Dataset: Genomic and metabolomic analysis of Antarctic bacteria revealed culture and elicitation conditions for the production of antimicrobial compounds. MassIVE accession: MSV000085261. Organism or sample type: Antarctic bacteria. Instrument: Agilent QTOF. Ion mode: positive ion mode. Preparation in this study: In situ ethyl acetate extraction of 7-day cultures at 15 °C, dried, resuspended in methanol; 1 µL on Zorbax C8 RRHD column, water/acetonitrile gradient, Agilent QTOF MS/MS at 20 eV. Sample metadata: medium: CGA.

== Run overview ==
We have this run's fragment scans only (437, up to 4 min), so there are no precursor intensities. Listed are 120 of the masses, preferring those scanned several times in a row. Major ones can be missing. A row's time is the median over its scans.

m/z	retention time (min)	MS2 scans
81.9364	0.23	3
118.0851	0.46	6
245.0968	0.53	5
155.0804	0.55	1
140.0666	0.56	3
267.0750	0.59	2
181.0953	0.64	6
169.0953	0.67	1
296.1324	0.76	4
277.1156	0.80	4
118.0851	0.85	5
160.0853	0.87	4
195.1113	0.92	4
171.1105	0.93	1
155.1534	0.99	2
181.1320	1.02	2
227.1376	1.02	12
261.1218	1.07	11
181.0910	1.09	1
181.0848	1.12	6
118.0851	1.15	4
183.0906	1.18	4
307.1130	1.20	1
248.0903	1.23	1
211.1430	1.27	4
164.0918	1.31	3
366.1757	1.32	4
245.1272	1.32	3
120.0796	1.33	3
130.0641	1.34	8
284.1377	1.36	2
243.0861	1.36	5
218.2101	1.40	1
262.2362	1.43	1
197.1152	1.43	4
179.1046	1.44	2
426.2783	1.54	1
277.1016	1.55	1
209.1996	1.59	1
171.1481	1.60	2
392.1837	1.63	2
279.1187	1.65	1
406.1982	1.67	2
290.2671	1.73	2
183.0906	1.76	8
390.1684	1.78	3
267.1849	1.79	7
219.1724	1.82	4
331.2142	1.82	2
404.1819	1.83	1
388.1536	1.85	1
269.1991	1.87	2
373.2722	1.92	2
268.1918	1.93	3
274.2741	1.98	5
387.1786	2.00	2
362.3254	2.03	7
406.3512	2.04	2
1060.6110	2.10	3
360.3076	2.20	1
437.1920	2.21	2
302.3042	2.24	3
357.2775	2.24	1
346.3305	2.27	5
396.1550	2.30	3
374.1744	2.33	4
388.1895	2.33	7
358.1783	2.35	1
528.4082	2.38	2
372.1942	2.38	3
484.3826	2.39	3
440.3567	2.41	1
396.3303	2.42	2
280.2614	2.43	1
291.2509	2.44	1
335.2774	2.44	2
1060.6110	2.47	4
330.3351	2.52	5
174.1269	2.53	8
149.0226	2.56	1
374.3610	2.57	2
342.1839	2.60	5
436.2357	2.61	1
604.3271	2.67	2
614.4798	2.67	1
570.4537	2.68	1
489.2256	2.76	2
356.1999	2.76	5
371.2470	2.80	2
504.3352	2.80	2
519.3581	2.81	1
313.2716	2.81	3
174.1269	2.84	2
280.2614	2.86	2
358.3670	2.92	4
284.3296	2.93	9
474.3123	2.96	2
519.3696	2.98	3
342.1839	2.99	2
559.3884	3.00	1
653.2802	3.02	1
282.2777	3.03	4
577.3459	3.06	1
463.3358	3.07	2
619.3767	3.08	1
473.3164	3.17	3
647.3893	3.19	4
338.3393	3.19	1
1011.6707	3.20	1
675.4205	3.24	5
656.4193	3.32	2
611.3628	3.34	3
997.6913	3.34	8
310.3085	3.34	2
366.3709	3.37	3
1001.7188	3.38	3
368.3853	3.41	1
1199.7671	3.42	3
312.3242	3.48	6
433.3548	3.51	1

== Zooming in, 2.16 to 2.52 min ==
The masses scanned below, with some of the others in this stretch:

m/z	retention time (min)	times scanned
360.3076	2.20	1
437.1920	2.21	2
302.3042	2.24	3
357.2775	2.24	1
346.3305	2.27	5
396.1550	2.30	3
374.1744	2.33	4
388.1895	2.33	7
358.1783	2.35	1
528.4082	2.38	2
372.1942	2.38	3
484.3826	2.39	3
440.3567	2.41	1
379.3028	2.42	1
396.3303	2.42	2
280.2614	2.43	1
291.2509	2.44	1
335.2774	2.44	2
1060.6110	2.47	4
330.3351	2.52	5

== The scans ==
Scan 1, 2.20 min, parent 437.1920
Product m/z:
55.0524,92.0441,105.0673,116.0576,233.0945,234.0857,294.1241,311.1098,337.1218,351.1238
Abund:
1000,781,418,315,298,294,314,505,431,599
Tentative composition C24H30NaO6+. This scan alone may not settle the call.

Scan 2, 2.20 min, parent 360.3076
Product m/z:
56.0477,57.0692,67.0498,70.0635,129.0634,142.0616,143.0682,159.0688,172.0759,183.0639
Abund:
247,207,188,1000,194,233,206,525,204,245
Candidate ion formulas, none certain: C20H42NO4+, score 0.53. Assuming C20H42NO4+: peaks explained: 143.0682 C7H11O3+, 57.0692 C4H9+. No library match.

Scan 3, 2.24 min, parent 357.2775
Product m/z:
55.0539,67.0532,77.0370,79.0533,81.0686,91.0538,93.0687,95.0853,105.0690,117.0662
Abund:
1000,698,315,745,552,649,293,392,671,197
Tentative composition C24H37O2+. Confidence 0.56.
Peaks: 55.0539 C4H7+; 67.0532 C5H7+; 77.0370 C6H5+; 79.0533 C6H7+; 81.0686 C6H9+; 91.0538 C7H7+; 93.0687 C7H9+; 95.0853 C7H11+; 105.0690 C8H9+

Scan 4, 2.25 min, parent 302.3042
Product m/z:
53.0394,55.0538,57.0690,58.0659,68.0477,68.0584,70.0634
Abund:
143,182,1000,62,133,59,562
C18H40NO2+; most likely C18H39NO2 as [M+H]+. No structure assigned. Confidence 0.70. Class: Organonitrogen compounds.
Peaks: 53.0394 C4H5+; 55.0538 C4H7+; 57.0690 C4H9+; 58.0659 C3H8N+; 68.0477 C4H6N+; 70.0634 C4H8N+
Structure candidates for C18H39NO2 [M+H]+, most likely first: 2,2'-(Tetradecylimino)diethanol, CCCCCCCCCCCCCCN(CCO)CCO (0.37); something else (0.63)

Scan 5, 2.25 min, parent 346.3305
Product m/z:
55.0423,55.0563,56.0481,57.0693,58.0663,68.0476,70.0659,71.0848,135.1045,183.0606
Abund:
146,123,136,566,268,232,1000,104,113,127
C20H44NO3+; most likely C20H43NO3 as [M+H]+. No structure assigned. Confidence 0.83.
Peaks: 56.0481 C3H6N+; 57.0693 C4H9+; 58.0663 C3H8N+; 70.0659 C4H8N+; 71.0848 C5H11+
Structure candidates for C20H43NO3 [M+H]+, most likely first: 2-[2-(2-hydroxyethoxy)ethyl-tetradecylamino]ethanol, CCCCCCCCCCCCCCN(CCO)CCOCCO (0.44); 2-[2-hydroxyethyl(2-tetradecoxyethyl)amino]ethanol, CCCCCCCCCCCCCCOCCN(CCO)CCO (0.25); something else (0.31)

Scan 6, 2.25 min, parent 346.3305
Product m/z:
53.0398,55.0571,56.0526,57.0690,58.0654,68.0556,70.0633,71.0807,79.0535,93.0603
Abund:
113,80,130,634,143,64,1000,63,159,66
C20H44NO3+; most likely C20H43NO3 as [M+H]+. No structure assigned. Confidence 0.85.
Peaks: 53.0398 C4H5+; 57.0690 C4H9+; 58.0654 C3H8N+; 70.0633 C4H8N+; 79.0535 C6H7+
Structure candidates for C20H43NO3 [M+H]+, most likely first: 2-[2-(2-hydroxyethoxy)ethyl-tetradecylamino]ethanol, CCCCCCCCCCCCCCN(CCO)CCOCCO (0.44); 2-[2-hydroxyethyl(2-tetradecoxyethyl)amino]ethanol, CCCCCCCCCCCCCCOCCN(CCO)CCO (0.25); something else (0.31)

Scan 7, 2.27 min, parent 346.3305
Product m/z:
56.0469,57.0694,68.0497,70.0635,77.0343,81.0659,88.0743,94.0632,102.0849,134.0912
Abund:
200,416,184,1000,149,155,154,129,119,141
[M+H]+ of C20H43NO3; a weak lead is 2-[2-(2-hydroxyethoxy)ethyl-tetradecylamino]ethanol, CCCCCCCCCCCCCCN(CCO)CCOCCO or something close to it. This scan alone may not settle the call. Confidence 0.50.
Peaks: 57.0694 C4H9+; 68.0497 C4H6N+; 70.0635 C4H8N+; 88.0743 C4H10NO+; 94.0632 C6H8N+

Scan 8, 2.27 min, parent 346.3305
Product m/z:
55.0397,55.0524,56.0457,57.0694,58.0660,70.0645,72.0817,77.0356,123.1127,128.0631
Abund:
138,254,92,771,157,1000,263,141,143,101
[M+H]+ of C20H43NO3; a weak lead is 2-[2-(2-hydroxyethoxy)ethyl-tetradecylamino]ethanol, CCCCCCCCCCCCCCN(CCO)CCOCCO or something close to it. Confidence 0.51.
Peaks: 57.0694 C4H9+; 58.0660 C3H8N+; 70.0645 C4H8N+; 72.0817 C4H10N+

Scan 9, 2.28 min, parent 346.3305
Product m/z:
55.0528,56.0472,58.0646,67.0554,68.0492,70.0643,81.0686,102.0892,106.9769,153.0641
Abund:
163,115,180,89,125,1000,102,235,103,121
Tentative composition C20H44NO3+. Confidence 0.63.
Peaks: 55.0528 C4H7+; 58.0646 C3H8N+; 67.0554 C5H7+; 68.0492 C4H6N+; 70.0643 C4H8N+; 81.0686 C6H9+
Structure candidates, most likely first: 2-[2-(2-hydroxyethoxy)ethyl-tetradecylamino]ethanol, CCCCCCCCCCCCCCN(CCO)CCOCCO as [M+H]+ (0.12); 15-hydroxyicosanoic acid, CCCCCC(O)CCCCCCCCCCCCCC(=O)O as [M+NH4]+ (0.06); something else (0.82)

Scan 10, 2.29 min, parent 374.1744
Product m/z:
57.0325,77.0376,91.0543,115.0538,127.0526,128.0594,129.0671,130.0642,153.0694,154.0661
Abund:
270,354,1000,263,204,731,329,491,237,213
Small ions: 91.0543 C7H7+, 57.0325 C3H5O+. No confident formula. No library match.

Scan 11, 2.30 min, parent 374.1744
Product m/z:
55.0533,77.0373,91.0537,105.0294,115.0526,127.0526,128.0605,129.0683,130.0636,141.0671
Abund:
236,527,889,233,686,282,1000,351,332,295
Small ions: 55.0533 C4H7+. No confident formula. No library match.

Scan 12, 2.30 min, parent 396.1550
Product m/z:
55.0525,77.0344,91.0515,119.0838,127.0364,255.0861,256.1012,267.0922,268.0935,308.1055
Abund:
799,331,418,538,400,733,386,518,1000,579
Small ions: 55.0525 C4H7+. No confident formula. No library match.

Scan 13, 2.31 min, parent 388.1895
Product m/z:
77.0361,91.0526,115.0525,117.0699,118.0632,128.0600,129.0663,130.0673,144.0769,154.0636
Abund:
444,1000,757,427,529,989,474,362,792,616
Small ions: 117.0699 C9H9+. No confident formula. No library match.

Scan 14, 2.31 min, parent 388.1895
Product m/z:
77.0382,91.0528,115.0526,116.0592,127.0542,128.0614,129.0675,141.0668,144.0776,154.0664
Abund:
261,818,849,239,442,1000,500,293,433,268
Small ions: 127.0542 C10H7+. No confident formula. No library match.

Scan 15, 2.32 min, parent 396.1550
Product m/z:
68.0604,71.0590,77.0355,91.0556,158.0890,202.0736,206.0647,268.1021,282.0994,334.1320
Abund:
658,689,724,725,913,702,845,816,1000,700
Small ions: 71.0590 C3H7N2+. No confident formula. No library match.

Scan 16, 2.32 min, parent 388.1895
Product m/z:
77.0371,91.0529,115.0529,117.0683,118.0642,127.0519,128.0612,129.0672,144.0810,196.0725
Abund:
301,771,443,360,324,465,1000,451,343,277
Small ions: 144.0810 C10H10N+. No confident formula. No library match.

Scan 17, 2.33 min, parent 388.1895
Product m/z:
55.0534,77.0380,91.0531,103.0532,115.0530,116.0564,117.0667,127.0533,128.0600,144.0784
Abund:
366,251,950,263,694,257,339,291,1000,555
Small ions: 55.0534 C4H7+. No confident formula. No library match.

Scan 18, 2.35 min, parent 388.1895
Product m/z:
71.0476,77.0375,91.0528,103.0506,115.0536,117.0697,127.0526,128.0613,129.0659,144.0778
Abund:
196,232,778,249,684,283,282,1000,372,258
Small ions: 117.0697 C9H9+. No confident formula. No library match.

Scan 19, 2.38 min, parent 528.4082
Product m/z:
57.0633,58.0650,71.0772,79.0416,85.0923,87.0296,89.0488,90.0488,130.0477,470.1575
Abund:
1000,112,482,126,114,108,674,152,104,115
Tentative composition C26H58NO9+. This scan alone may not settle the call. Much of the strong signal is not assigned to this ion.

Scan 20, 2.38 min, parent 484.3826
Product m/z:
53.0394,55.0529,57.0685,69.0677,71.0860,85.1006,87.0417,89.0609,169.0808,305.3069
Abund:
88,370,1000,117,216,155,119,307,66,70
C24H54NO8+; most likely C24H50O8 as [M+NH4]+. No structure assigned. Confidence 0.88. Class: Organooxygen compounds.
Peaks: 53.0394 C4H5+; 55.0529 C4H7+; 57.0685 C4H9+; 71.0860 C5H11+; 85.1006 C6H13+; 89.0609 C4H9O2+
Structure candidates for C24H50O8 [M+NH4]+, most likely first: CCCCCCCCCCOCCOCCOCCOCCOCCOCCOCCO (0.50); CC(C)CCCCCCCOCCOCCOCCOCCOCCOCCOCCO (0.05); CCCCCCCCOCCOCCOCCOCCOCCOCCOCCOCC (0.04); something else (0.41)

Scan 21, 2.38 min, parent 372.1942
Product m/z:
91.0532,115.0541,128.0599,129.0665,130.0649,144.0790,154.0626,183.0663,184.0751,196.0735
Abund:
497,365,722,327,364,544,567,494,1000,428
Small ions: 130.0649 C9H8N+, 115.0541 C9H7+. No confident formula. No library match.

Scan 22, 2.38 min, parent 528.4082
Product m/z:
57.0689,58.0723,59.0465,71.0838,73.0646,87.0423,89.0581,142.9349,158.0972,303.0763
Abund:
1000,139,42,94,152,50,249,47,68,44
[M+NH4]+ of C26H54O9; a weak lead is CCCCCCCCCCOCCOCCOCCOCCOCCOCCOCCOCCO or something close to it. Confidence 0.59. Class: Organooxygen compounds.
Peaks: 57.0689 C4H9+; 71.0838 C5H11+; 73.0646 C4H9O+; 87.0423 C4H7O2+; 89.0581 C4H9O2+; 158.0972 C11H12N+

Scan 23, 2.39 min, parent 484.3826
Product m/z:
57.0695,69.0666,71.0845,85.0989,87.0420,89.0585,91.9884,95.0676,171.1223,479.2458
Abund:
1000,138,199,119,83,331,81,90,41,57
C24H54NO8+; most likely C24H50O8 as [M+NH4]+. No structure assigned. Confidence 0.88. Class: Organooxygen compounds.
Peaks: 57.0695 C4H9+; 71.0845 C5H11+; 89.0585 C4H9O2+
Structure candidates for C24H50O8 [M+NH4]+, most likely first: CCCCCCCCCCOCCOCCOCCOCCOCCOCCOCCO (0.50); CC(C)CCCCCCCOCCOCCOCCOCCOCCOCCOCCO (0.05); CCCCCCCCOCCOCCOCCOCCOCCOCCOCCOCC (0.04); something else (0.41)

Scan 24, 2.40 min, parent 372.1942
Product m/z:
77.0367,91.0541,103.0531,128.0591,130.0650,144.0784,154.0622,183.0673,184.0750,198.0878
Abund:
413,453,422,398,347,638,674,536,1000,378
Small ions: 130.0650 C9H8N+, 91.0541 C7H7+. Candidate ion formulas, none certain: C17H30N3O4S+, score 0.13. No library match.

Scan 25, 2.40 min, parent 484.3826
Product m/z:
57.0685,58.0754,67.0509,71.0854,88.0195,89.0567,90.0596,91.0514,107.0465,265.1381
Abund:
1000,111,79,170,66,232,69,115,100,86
[M+NH4]+ of C24H50O8; a weak lead is CCCCCCCCCCOCCOCCOCCOCCOCCOCCOCCO or something close to it. Confidence 0.54. Class: Organooxygen compounds. This scan alone may not settle the call.
Peaks: 57.0685 C4H9+; 71.0854 C5H11+

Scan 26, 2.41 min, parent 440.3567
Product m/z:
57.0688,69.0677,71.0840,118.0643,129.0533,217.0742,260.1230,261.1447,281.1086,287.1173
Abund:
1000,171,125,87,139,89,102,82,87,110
[M+NH4]+ of C22H46O7; probably CCCCCCCCCCOCCOCCOCCOCCOCCOCCO or a near isomer. Confidence 0.70.
Peaks: 57.0688 C4H9+; 71.0840 C5H11+; 129.0533 C6H9O3+

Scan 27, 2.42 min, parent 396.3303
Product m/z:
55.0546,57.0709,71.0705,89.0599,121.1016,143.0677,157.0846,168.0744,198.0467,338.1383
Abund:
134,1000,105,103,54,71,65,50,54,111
Tentative composition C20H46NO6+. Confidence 0.68.
Peaks: 55.0546 C4H7+; 57.0709 C4H9+; 89.0599 C4H9O2+; 121.1016 C9H13+; 157.0846 C8H13O3+
Structure candidates for C20H42O6 [M+NH4]+, most likely first: 2-[2-[2-[2-(2-decoxyethoxy)ethoxy]ethoxy]ethoxy]ethanol, CCCCCCCCCCOCCOCCOCCOCCOCCO (0.16); CCCCC(CC)CCCOCCOCCOCCOCCOCCO (0.06); CCCCCCC(C)CCOCCOCCOCCOCCOCCO (0.04); something else (0.74)

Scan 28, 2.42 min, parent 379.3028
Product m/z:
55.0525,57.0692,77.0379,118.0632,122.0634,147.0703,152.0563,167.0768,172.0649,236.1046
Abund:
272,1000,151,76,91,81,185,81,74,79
Tentative composition C20H43O6+. This ion alone may not settle the call. Confidence 0.74.
Peaks: 55.0525 C4H7+; 57.0692 C4H9+; 77.0379 C6H5+

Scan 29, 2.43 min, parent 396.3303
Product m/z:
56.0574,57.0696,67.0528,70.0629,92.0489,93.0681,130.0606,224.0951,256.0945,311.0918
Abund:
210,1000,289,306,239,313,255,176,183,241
Tentative composition C20H46NO6+. Confidence 0.71. Class: Organooxygen compounds. This scan alone may not settle the call.
Peaks: 57.0696 C4H9+; 67.0528 C5H7+; 93.0681 C7H9+

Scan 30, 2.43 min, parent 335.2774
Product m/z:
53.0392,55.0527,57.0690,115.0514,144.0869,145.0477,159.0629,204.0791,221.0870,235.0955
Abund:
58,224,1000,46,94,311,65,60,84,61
C18H39O5+; most likely C18H38O5 as [M+H]+. No structure assigned. Confidence 0.92. Class: Organooxygen compounds. This scan alone may not settle the call.
Peaks: 53.0392 C4H5+; 55.0527 C4H7+; 57.0690 C4H9+
Structure candidates for C18H38O5 [M+H]+, most likely first: 2-[2-[2-(2-decoxyethoxy)ethoxy]ethoxy]ethanol, CCCCCCCCCCOCCOCCOCCOCCO (0.42); 2-[2-[2-[2-(3-methylnonoxy)ethoxy]ethoxy]ethoxy]ethanol, CCCCCCC(C)CCOCCOCCOCCOCCO (0.05); something else (0.53)

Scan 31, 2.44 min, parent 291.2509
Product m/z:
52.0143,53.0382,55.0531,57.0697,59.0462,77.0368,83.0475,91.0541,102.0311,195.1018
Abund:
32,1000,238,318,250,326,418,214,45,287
Tentative composition C16H35O4+. This scan alone may not settle the call. Confidence 0.72.
Peaks: 53.0382 C4H5+; 55.0531 C4H7+; 57.0697 C4H9+; 77.0368 C6H5+; 83.0475 C5H7O+; 91.0541 C7H7+

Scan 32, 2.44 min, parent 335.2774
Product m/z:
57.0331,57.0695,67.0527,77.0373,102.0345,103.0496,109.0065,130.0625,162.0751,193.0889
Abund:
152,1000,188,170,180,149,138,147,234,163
C18H39O5+; most likely C18H38O5 as [M+H]+. No structure assigned. Confidence 0.92. Class: Organooxygen compounds. This scan alone may not settle the call.
Peaks: 57.0331 C3H5O+; 57.0695 C4H9+; 67.0527 C5H7+; 77.0373 C6H5+
Structure candidates for C18H38O5 [M+H]+, most likely first: 2-[2-[2-(2-decoxyethoxy)ethoxy]ethoxy]ethanol, CCCCCCCCCCOCCOCCOCCOCCO (0.42); 2-[2-[2-[2-(3-methylnonoxy)ethoxy]ethoxy]ethoxy]ethanol, CCCCCCC(C)CCOCCOCCOCCOCCO (0.05); something else (0.53)

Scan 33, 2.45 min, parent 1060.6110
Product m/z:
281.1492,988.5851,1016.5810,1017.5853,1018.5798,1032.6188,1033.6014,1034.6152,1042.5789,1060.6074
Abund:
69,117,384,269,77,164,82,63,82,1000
Mass differences fit HCN to 1033.6014, CO to 1032.6188. No confident formula. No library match.

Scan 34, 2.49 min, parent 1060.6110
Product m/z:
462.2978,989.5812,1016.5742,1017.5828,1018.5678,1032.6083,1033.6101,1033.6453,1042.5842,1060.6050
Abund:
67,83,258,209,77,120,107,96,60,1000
Mass differences fit C3H6 to 1018.5678. No confident formula. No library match.

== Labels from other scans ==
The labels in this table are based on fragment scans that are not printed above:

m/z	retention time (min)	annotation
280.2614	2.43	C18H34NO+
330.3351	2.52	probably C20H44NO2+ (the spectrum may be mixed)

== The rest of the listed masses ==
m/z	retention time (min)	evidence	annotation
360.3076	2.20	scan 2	not assigned
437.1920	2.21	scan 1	tentatively C24H30NaO6+
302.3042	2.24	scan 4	probably C18H39NO2 [M+H]+
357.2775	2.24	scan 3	tentatively C24H37O2+
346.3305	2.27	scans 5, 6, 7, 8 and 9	tentatively 2-[2-(2-hydroxyethoxy)ethyl-tetradecylamino]ethanol or an isomer, C20H43NO3 [M+H]+, usually a lab contaminant
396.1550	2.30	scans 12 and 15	not assigned
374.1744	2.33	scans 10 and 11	not assigned
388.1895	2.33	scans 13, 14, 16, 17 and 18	not assigned
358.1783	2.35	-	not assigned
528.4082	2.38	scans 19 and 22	tentatively CCCCCCCCCCOCCOCCOCCOCCOCCOCCOCCOCCO or an isomer, C26H54O9 [M+NH4]+, usually a lab contaminant
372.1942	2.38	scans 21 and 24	not assigned
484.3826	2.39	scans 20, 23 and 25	tentatively CCCCCCCCCCOCCOCCOCCOCCOCCOCCOCCO or an isomer, C24H50O8 [M+NH4]+, usually a lab contaminant
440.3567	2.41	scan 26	likely CCCCCCCCCCOCCOCCOCCOCCOCCOCCO or an isomer, C22H46O7 [M+NH4]+, usually a lab contaminant
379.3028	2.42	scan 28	tentatively C20H43O6+
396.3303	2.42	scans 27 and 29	tentatively C20H46NO6+
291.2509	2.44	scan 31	tentatively C16H35O4+
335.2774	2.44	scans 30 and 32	probably C18H38O5 [M+H]+
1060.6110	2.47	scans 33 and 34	not assigned